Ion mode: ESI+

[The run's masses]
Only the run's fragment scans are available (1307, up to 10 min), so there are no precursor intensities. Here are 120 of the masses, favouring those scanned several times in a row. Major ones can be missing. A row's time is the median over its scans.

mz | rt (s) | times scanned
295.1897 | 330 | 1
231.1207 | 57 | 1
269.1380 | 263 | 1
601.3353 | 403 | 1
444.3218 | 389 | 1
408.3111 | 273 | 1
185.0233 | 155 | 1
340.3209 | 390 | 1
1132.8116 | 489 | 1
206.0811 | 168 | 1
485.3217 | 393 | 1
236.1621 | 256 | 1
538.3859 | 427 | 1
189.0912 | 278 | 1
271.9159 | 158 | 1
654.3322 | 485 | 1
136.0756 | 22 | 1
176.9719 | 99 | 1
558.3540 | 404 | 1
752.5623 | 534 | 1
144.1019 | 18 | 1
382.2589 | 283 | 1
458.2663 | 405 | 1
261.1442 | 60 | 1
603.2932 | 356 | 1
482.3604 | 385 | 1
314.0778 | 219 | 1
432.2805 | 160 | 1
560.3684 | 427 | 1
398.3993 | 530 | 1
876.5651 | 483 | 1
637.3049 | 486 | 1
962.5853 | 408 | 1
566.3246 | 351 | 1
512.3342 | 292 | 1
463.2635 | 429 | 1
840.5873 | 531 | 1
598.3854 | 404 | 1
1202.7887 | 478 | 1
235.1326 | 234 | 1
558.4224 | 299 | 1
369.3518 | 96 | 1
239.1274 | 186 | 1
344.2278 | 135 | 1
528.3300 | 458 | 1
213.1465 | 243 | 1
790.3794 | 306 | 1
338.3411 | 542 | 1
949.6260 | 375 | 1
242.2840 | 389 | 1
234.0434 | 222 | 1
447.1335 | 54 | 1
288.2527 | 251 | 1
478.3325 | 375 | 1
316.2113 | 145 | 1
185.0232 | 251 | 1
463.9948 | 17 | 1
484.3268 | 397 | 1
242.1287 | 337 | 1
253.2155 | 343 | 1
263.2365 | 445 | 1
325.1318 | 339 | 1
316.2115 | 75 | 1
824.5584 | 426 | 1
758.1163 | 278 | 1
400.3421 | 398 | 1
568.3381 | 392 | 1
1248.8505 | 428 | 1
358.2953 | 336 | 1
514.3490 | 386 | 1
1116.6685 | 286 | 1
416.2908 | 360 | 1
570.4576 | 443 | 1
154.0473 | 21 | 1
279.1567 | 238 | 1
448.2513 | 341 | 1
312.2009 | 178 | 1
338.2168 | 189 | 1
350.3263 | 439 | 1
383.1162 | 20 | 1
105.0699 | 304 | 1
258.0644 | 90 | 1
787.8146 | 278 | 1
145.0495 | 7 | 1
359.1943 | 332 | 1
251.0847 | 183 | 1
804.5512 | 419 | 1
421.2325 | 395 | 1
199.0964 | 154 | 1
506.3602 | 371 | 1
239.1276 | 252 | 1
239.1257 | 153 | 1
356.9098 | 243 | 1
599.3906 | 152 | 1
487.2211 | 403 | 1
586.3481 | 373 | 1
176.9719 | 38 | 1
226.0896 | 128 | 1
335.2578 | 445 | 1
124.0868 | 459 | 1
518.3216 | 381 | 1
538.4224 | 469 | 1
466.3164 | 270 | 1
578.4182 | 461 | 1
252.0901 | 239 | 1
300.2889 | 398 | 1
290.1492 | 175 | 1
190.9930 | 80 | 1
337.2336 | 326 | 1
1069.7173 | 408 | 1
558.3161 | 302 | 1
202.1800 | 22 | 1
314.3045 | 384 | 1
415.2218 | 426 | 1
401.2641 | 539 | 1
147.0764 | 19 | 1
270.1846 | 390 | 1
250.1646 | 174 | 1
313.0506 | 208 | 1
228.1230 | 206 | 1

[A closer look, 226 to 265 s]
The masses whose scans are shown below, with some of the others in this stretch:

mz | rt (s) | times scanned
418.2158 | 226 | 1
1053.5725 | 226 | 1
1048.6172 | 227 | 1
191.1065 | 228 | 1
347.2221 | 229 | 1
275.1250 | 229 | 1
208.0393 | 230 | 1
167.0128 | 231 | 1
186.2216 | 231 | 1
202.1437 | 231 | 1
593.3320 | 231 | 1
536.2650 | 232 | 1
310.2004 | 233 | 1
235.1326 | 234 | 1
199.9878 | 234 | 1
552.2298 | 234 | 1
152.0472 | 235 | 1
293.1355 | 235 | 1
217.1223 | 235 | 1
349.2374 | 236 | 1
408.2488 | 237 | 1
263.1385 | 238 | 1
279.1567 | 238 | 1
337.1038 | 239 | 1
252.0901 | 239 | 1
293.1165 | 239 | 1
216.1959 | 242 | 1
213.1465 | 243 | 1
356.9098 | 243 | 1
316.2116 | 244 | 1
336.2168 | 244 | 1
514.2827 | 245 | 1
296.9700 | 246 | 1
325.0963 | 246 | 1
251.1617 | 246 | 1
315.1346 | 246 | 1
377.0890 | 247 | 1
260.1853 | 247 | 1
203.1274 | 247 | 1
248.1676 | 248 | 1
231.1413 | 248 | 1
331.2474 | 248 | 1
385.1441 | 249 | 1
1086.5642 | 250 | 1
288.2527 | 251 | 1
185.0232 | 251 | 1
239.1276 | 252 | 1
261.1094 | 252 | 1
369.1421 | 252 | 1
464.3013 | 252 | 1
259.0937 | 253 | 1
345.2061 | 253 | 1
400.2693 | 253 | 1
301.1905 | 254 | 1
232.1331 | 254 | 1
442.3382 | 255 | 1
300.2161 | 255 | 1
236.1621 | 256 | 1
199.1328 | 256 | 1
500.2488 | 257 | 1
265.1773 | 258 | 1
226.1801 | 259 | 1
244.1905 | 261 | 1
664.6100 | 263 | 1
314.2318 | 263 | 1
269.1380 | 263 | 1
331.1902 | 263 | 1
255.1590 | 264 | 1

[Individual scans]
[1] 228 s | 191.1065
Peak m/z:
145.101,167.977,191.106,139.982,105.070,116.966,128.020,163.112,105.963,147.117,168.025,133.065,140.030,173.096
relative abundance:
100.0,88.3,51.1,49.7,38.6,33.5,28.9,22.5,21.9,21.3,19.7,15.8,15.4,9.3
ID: Tentative composition C12H15O2+. This spectrum alone may not be enough to confirm it. Some main peaks are unassigned, so the spectrum may be mixed.

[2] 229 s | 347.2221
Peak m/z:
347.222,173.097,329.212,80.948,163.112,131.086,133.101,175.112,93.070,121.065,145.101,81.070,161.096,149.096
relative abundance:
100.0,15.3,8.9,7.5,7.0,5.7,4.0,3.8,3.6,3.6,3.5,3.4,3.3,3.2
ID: Ion C21H31O4+, likely [M+H]+ of C21H30O4; structure open. (p = 0.84). Class: Steroids and steroid derivatives.
Peaks:
  m/z 81.070 C6H9+
  m/z 93.070 C7H9+
  m/z 121.065 C8H9O+
  m/z 131.086 C10H11+
  m/z 133.101 C10H13+
  m/z 145.101 C11H13+
  m/z 149.096 C10H13O+
  m/z 161.096 C11H13O+
  m/z 163.112 C11H15O+
  m/z 173.097 C12H13O+
  m/z 175.112 C12H15O+
  m/z 329.212 C21H29O3+ (loss of H2O)
  m/z 347.222 C21H31O4+ precursor
Structure candidates for C21H30O4 [M+H]+, most likely first:
  CC12CCC(=O)CC1=CCC1C2C(O)CC2(C)C(C(=O)CO)CCC12: 0.25
  6beta-hydroxy-11-deoxycorticosterone, CC12CCC(=O)C=C1C(O)CC1C2CCC2(C)C(C(=O)CO)CCC12: 0.04
  CC12CCC(=O)C=C1CC(O)C1C2CCC2(C)C(C(=O)CO)CCC12: 0.04
  something else: 0.67

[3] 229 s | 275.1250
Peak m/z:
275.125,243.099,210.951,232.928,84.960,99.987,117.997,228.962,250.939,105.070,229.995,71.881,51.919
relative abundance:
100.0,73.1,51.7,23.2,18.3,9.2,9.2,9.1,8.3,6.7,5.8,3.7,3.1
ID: Tentative composition C14H20NaO4+.

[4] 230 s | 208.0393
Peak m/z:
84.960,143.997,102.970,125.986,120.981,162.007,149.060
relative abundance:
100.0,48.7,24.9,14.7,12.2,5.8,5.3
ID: Probably not a sample metabolite as such: calcium adduct ion, CaC7H10N3O2+. (p = 0.80)

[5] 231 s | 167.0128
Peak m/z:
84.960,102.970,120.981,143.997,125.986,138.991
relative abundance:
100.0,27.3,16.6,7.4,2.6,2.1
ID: Reads as inorganic or metal-containing ion. (p = 0.80)

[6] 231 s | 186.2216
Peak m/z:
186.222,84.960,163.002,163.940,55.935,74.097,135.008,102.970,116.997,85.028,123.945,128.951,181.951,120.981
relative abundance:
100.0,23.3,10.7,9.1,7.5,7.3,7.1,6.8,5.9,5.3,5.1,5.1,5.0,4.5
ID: Tentative composition C12H28N+. This spectrum alone may not be enough to confirm it.

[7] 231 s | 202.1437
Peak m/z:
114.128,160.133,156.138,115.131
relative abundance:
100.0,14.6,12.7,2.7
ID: [M+H]+ of C10H19NO3, probably N-Acetylaminooctanoic acid, CCCCCCC(NC(C)=O)C(=O)O. (p = 0.73). Class: Carboxylic acids and derivatives.
Peaks:
  m/z 114.128 C7H16N+ (loss of C3H4O3)
  m/z 156.138 C9H18NO+ (loss of CH2O2)
  m/z 160.133 C8H18NO2+ (loss of C2H2O)
Structure candidates for C10H19NO3 [M+H]+, most likely first:
  N-Acetylaminooctanoic acid, CCCCCCC(NC(C)=O)C(=O)O: 0.73
  something else: 0.27

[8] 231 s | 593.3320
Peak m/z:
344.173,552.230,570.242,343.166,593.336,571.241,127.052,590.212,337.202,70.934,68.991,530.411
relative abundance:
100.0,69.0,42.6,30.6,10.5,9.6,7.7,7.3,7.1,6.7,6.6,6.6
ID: Ion C33H45N4O6+, likely [M+H]+ of C33H44N4O6; structure open. (p = 0.85). Class: Tetrapyrroles and derivatives. This scan alone may not settle the call.
Peaks:
  m/z 343.166 C19H23N2O4+
  m/z 344.173 C19H24N2O4+•
  m/z 593.336 C33H45N4O6+ precursor
Structure candidates for C33H44N4O6 [M+H]+, most likely first:
  Urobilinogen, CCC1=C(C)C(Cc2[nH]c(Cc3[nH]c(CC4NC(=O)C(C)=C4CC)c(C)c3CCC(=O)O)c(CCC(=O)O)c2C)NC1=O: 0.40
  CCC1=C(C)C(Cc2[nH]c(Cc3[nH]c(CC4NC(=O)C(CC)=C4C)c(C)c3CCC(=O)O)c(CCC(=O)O)c2C)NC1=O: 0.03
  CCC=C(C)C(Cc1[nH]c(C=C2N=C(CC3NC(=O)C(C)=C3CC)C(C)=C2CCC(=O)O)c(CCC(=O)O)c1C)NC=O: 0.03
  something else: 0.54

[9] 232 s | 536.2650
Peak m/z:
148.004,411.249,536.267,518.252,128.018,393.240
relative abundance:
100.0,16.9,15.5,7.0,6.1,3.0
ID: [M+Na]+ of C26H43NO7S; a weak lead is CC(CCC(=O)NCCS(=O)(=O)O)C1CCC2C3C(O)CC4CC(O)CCC4(C)C3CC(=O)C12C or something close to it. (p = 0.63). Class: Steroids and steroid derivatives.
Peaks:
  m/z 411.249 C24H36NaO4+
  m/z 536.267 C26H43NNaO7S+ precursor

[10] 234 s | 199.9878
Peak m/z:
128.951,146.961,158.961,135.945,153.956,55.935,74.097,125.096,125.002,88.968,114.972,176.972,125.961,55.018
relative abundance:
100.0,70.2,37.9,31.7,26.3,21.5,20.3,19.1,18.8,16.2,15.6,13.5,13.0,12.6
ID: Reads as inorganic or metal-containing ion. (p = 0.80)

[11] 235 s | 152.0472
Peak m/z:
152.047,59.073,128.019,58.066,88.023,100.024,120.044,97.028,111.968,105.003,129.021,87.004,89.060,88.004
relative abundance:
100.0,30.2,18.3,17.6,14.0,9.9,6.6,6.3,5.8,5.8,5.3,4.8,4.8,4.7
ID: By mass alone: 97.028 C5H5O2+, 89.060 C4H9O2+, 58.066 C3H8N+.

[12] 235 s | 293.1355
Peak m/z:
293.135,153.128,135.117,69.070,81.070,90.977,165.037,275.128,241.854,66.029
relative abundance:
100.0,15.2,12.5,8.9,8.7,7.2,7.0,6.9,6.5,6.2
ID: Tentative composition C14H22NaO5+. Another ion of the same compound would help confirm this. (p = 0.51).
Peaks:
  m/z 69.070 C5H9+
  m/z 81.070 C6H9+
  m/z 135.117 C10H15+
  m/z 153.128 C10H17O+
  m/z 293.135 C14H22NaO5+ precursor

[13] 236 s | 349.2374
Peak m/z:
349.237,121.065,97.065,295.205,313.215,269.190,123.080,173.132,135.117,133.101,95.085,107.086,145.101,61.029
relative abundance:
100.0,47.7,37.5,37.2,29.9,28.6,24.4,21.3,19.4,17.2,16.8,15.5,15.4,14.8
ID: Tentatively 20beta-dihydrocorticosterone, CC12CCC(=O)C=C1CCC1C2C(O)CC2(C)C(C(O)CO)CCC12 (C21H32O4, [M+H]+). (p = 0.53). Class: Steroids and steroid derivatives.
Peaks:
  m/z 61.029 C2H5O2+
  m/z 95.085 C7H11+
  m/z 97.065 C6H9O+
  m/z 107.086 C8H11+
  m/z 121.065 C8H9O+
  m/z 123.080 C8H11O+
  m/z 133.101 C10H13+
  m/z 135.117 C10H15+
  m/z 145.101 C11H13+
  m/z 173.132 C13H17+
  m/z 269.190 C19H25O+
  m/z 295.205 C21H27O+ (loss of 3 H2O)
  m/z 313.215 C21H29O2+ (loss of 2 H2O)
  m/z 349.237 C21H33O4+ precursor
Structure candidates for C21H32O4 [M+H]+, most likely first:
  20beta-dihydrocorticosterone, CC12CCC(=O)C=C1CCC1C2C(O)CC2(C)C(C(O)CO)CCC12: 0.53
  CC12CCC3C(CCC4=CC(=O)CC(O)C43C)C1CCC2C(O)CO: 0.05
  something else: 0.42

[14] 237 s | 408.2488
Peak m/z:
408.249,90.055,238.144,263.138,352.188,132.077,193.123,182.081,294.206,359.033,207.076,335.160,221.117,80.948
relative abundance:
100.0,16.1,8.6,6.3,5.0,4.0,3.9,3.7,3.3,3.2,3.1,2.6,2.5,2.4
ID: Mass differences fit C4H8 to 352.188. By mass alone: 90.055 C3H8NO2+. Ranked ion formulas (unconfirmed): C21H34N3O5+ 0.37.

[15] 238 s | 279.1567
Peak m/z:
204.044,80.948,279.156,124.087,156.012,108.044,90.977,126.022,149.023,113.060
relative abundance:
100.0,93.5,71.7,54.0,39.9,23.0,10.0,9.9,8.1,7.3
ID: By mass alone: 124.087 C6H10N3+, 113.060 C6H9O2+.

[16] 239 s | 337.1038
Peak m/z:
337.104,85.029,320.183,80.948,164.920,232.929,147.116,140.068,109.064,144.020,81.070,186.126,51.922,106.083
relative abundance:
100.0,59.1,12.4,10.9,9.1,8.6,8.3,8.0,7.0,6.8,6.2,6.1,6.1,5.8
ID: Tentative composition C18H18NaO5+. This scan alone may not settle the call. (p = 0.74).
Peaks:
  m/z 81.070 C6H9+
  m/z 85.029 C4H5O2+
  m/z 109.064 C7H9O+
  m/z 147.116 C11H15+
  m/z 337.104 C18H18NaO5+ precursor

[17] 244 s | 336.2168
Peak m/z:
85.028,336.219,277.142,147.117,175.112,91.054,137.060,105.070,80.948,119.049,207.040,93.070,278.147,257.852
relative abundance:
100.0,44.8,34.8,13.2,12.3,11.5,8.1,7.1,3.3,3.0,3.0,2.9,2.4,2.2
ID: Tentative composition C19H30NO4+. (p = 0.83).
Peaks:
  m/z 85.028 C4H5O2+
  m/z 91.054 C7H7+
  m/z 105.070 C8H9+
  m/z 137.060 C8H9O2+
  m/z 147.117 C11H15+
  m/z 175.112 C12H15O+
  m/z 277.142 C16H21O4+ (loss of C3H9N)
  m/z 336.219 C19H30NO4+ precursor

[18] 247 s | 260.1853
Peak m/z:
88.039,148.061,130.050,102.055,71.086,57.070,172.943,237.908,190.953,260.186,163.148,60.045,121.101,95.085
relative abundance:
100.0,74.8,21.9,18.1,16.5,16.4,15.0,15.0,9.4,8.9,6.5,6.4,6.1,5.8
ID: Ion formula C13H26NO4+; adduct and structure open. (p = 1.00). Class: Carboxylic acids and derivatives.
Peaks:
  m/z 57.070 C4H9+
  m/z 60.045 C2H6NO+
  m/z 71.086 C5H11+
  m/z 88.039 C3H6NO2+
  m/z 95.085 C7H11+
  m/z 102.055 C4H8NO2+
  m/z 121.101 C9H13+
  m/z 130.050 C5H8NO3+
  m/z 148.061 C5H10NO4+
  m/z 163.148 C12H19+
  m/z 260.186 C13H26NO4+ precursor

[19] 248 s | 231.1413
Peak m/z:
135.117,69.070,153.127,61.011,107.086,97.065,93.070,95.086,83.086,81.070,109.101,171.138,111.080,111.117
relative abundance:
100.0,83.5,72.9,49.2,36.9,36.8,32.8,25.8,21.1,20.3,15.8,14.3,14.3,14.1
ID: Ion formula C12H23O2S+; adduct and structure open. (p = 0.99).
Peaks:
  m/z 61.011 C2H5S+
  m/z 69.070 C5H9+
  m/z 81.070 C6H9+
  m/z 83.086 C6H11+
  m/z 93.070 C7H9+
  m/z 95.086 C7H11+
  m/z 97.065 C6H9O+
  m/z 107.086 C8H11+
  m/z 109.101 C8H13+
  m/z 111.080 C7H11O+
  m/z 111.117 C8H15+
  m/z 135.117 C10H15+
  m/z 153.127 C10H17O+ (loss of C2H6OS)
  m/z 171.138 C10H19O2+ (loss of C2H4S)

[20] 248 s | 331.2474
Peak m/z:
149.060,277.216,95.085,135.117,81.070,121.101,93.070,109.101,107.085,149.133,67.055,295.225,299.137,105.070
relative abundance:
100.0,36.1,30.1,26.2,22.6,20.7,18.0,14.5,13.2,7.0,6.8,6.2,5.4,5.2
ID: Ion C18H35O5+, likely [M+H]+ of C18H34O5; structure open. (p = 0.96).
Peaks:
  m/z 67.055 C5H7+
  m/z 81.070 C6H9+
  m/z 93.070 C7H9+
  m/z 95.085 C7H11+
  m/z 105.070 C8H9+
  m/z 107.085 C8H11+
  m/z 109.101 C8H13+
  m/z 121.101 C9H13+
  m/z 135.117 C10H15+
  m/z 149.060 C9H9O2+
  m/z 149.133 C11H17+
  m/z 277.216 C18H29O2+ (loss of 3 H2O)

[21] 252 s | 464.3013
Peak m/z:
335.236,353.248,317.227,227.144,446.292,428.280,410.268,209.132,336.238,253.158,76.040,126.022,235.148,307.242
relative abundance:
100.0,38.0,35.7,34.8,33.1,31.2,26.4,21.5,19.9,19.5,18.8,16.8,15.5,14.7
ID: Ion C26H42NO6+, likely [M+H]+ of C26H41NO6; structure open. (p = 0.95). Class: Steroids and steroid derivatives.
Peaks:
  m/z 76.040 C2H6NO2+
  m/z 209.132 C16H17+
  m/z 227.144 C16H19O+
  m/z 235.148 C18H19+
  m/z 253.158 C18H21O+
  m/z 307.242 C23H31+
  m/z 317.227 C24H29+
  m/z 335.236 C24H31O+
  m/z 353.248 C24H33O2+
  m/z 410.268 C26H36NO3+ (loss of 3 H2O)
  m/z 428.280 C26H38NO4+ (loss of 2 H2O)
Structure candidates for C26H41NO6 [M+H]+, most likely first:
  7-oxo-glycodeoxycholate, CC(CCC(=O)NCC(=O)O)C1CCC2C3C(=O)CC4CC(O)CCC4(C)C3CC(O)C12C: 0.50
  something else: 0.50

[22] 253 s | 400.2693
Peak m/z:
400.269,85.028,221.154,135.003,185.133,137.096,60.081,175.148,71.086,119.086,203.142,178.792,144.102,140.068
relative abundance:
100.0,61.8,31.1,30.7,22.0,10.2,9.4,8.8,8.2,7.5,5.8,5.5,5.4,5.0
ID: Fragments are those of a acylcarnitine. Mass fits CAR 14:2;O2, C21H37NO6, as [M+H]+. Only the carbons, unsaturation and extra oxygens of the chain are known.
Peaks:
  m/z 60.081 C3H10N+
  m/z 71.086 C5H11+
  m/z 85.028 C4H5O2+
  m/z 119.086 C9H11+
  m/z 137.096 C9H13O+
  m/z 144.102 C7H14NO2+
  m/z 175.148 C13H19+
  m/z 185.133 C14H17+
  m/z 221.154 C14H21O2+
  m/z 400.269 C21H38NO6+ precursor

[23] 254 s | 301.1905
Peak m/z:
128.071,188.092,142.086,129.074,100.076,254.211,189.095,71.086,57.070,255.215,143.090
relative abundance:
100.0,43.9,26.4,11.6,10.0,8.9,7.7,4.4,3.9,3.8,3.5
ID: Tentative composition C18H25N2O2+. (p = 0.66).
Peaks:
  m/z 71.086 C5H11+
  m/z 100.076 C5H10NO+
  m/z 128.071 C6H10NO2+
  m/z 142.086 C7H12NO2+

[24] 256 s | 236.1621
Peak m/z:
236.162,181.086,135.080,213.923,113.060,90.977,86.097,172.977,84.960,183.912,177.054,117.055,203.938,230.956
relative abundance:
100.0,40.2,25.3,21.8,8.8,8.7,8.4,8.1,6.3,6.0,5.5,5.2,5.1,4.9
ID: By mass alone: 117.055 C5H9O3+, 113.060 C6H9O2+, 86.097 C5H12N+.

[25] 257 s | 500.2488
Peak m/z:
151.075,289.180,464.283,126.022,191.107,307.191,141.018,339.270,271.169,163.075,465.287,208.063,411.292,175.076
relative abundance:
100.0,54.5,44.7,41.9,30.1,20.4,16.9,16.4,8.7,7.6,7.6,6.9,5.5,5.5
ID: Ion C24H38NO10+, likely [M+NH4]+ of C24H34O10; structure open. (p = 0.97).
Peaks:
  m/z 141.018 C6H5O4+
  m/z 151.075 C9H11O2+
  m/z 163.075 C10H11O2+
  m/z 175.076 C11H11O2+
  m/z 191.107 C12H15O2+
  m/z 271.169 C18H23O2+
  m/z 289.180 C18H25O3+
  m/z 307.191 C18H27O4+

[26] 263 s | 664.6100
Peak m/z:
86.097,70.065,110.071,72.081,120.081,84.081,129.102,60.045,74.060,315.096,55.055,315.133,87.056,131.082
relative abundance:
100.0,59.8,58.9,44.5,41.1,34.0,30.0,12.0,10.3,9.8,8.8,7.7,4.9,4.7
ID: By mass alone: 129.102 C6H13N2O+, 120.081 C8H10N+, 110.071 C5H8N3+, 86.097 C5H12N+, 84.081 C5H10N+, 74.060 C3H8NO+, 72.081 C4H10N+, 70.065 C4H8N+, 60.045 C2H6NO+, 55.055 C4H7+.

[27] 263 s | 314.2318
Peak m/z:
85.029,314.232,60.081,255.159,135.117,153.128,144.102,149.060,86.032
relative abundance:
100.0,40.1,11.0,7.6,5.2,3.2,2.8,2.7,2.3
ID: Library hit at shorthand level: CAR 10:1 | C17H32NO4 | [M]+. The chain is known only by its carbons and double bonds. (acylcarnitine).
Peaks:
  m/z 60.081 C3H10N+
  m/z 85.029 C4H5O2+
  m/z 135.117 C10H15+
  m/z 153.128 C10H17O+
  m/z 255.159 C14H23O4+ (loss of C3H9N)
  m/z 314.232 C17H32NO4+ precursor

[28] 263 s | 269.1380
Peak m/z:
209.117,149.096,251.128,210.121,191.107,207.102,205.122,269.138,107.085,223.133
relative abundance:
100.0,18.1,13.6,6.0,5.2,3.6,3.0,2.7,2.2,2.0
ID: Ion formula C14H21O5+; adduct and structure open. (p = 0.99).
Peaks:
  m/z 149.096 C10H13O+
  m/z 191.107 C12H15O2+ (loss of C2H6O3)
  m/z 209.117 C12H17O3+ (loss of C2H4O2)
  m/z 251.128 C14H19O4+ (loss of H2O)
  m/z 269.138 C14H21O5+ precursor

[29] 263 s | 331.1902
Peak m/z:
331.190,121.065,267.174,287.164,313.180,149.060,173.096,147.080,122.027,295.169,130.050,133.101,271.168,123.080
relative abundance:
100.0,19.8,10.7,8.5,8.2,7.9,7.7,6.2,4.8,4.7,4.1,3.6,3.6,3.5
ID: Ion C20H27O4+, likely [M+H]+ of C20H26O4; structure open. (p = 0.77).
Peaks:
  m/z 121.065 C8H9O+
  m/z 123.080 C8H11O+
  m/z 133.101 C10H13+
  m/z 147.080 C10H11O+
  m/z 149.060 C9H9O2+
  m/z 173.096 C12H13O+
  m/z 267.174 C19H23O+ (loss of CH2O2 + H2O)
  m/z 271.168 C18H23O2+ (loss of C2H4O2)
  m/z 287.164 C18H23O3+ (loss of C2H4O)
  m/z 295.169 C20H23O2+ (loss of 2 H2O)
  m/z 313.180 C20H25O3+ (loss of H2O)
  m/z 331.190 C20H27O4+ precursor
Structure candidates for C20H26O4 [M+H]+, most likely first:
  CC12CCC(=O)C=C1CCC1C2=CCC2(C)C1CCC2(O)C(=O)O: 0.16
  CC12CCC(=O)C=C1CCC1C2C(=O)CC2(C)C(C(=O)O)CCC12 (in silico): 0.13
  CC12CC(OC=O)C3C(CCC4=CC(=O)CCC43C)C1CCC2=O: 0.04
  something else: 0.67

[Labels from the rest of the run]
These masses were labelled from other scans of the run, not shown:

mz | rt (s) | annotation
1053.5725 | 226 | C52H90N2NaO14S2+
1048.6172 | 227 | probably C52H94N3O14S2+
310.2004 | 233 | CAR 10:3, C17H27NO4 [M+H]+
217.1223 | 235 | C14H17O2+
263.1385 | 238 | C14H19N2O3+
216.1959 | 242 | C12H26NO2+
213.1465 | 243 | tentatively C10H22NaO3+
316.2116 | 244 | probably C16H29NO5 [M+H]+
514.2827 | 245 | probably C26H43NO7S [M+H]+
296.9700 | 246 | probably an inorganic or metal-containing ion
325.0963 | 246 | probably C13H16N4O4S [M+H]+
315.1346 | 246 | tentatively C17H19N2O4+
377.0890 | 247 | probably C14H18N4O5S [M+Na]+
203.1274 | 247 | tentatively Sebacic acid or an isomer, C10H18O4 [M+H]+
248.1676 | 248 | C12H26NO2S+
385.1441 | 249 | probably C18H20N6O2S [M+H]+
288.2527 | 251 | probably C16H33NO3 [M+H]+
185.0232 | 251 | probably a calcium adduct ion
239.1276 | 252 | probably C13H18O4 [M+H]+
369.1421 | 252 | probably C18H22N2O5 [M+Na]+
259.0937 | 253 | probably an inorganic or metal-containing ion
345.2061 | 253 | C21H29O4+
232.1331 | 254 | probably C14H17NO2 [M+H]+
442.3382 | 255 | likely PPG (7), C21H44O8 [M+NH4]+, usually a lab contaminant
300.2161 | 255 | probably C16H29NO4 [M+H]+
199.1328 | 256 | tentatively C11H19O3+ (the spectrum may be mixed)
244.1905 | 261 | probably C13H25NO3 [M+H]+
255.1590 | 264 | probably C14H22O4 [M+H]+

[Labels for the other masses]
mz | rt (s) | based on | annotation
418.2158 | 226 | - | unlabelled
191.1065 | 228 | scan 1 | tentatively C12H15O2+ (the spectrum may be mixed)
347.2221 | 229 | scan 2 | probably C21H30O4 [M+H]+
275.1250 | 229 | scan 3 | tentatively C14H20NaO4+
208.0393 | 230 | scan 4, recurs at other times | probably a calcium adduct ion (perhaps background, or a peak's tail)
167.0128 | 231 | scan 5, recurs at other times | probably an inorganic or metal-containing ion (perhaps background, or a peak's tail)
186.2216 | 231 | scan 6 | tentatively C12H28N+
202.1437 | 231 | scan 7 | likely N-Acetylaminooctanoic acid, C10H19NO3 [M+H]+
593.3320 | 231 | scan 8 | probably C33H44N4O6 [M+H]+
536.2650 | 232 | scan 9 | tentatively CC(CCC(=O)NCCS(=O)(=O)O)C1CCC2C3C(O)CC4CC(O)CCC4(C)C3CC(=O)C12C or an isomer, C26H43NO7S [M+Na]+
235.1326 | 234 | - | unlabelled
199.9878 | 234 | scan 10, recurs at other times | probably an inorganic or metal-containing ion (perhaps background, or a peak's tail)
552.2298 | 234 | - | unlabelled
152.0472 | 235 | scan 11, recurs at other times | unlabelled (perhaps background, or a peak's tail)
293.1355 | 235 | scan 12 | tentatively C14H22NaO5+
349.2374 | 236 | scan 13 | tentatively 20beta-dihydrocorticosterone, C21H32O4 [M+H]+
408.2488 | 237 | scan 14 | unlabelled
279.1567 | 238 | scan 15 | unlabelled
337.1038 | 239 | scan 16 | tentatively C18H18NaO5+
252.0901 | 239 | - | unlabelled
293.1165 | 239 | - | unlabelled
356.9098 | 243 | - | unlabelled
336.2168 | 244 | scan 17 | tentatively C19H30NO4+
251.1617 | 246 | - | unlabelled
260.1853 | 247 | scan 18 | C13H26NO4+
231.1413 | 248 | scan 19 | C12H23O2S+
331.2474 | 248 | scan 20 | probably C18H34O5 [M+H]+
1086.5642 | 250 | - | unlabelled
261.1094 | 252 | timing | probably [M+Na]+ of the molecule that gives 239.1276 (C13H18O4)
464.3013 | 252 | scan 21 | probably C26H41NO6 [M+H]+
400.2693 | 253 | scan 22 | CAR 14:2;O2, C21H37NO6 [M+H]+
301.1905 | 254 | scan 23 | tentatively C18H25N2O2+
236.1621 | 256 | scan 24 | unlabelled
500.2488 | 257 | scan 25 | probably C24H34O10 [M+NH4]+
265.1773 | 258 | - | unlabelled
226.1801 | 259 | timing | probably [M+H-H2O]+ of the molecule that gives 244.1905 (C13H25NO3)
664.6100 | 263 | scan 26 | unlabelled
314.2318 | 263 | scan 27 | putatively CAR 10:1, C17H32NO4 [M]+
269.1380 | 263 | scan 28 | C14H21O5+
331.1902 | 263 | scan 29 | probably C20H26O4 [M+H]+

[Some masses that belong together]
- At 252 s, 2 masses probably come from one molecule, C13H18O4: 239.1276 [M+H]+ and 261.1094 [M+Na]+.
- At 261 s, 2 masses probably come from one molecule, C13H25NO3: 244.1905 [M+H]+ and 226.1801 [M+H-H2O]+.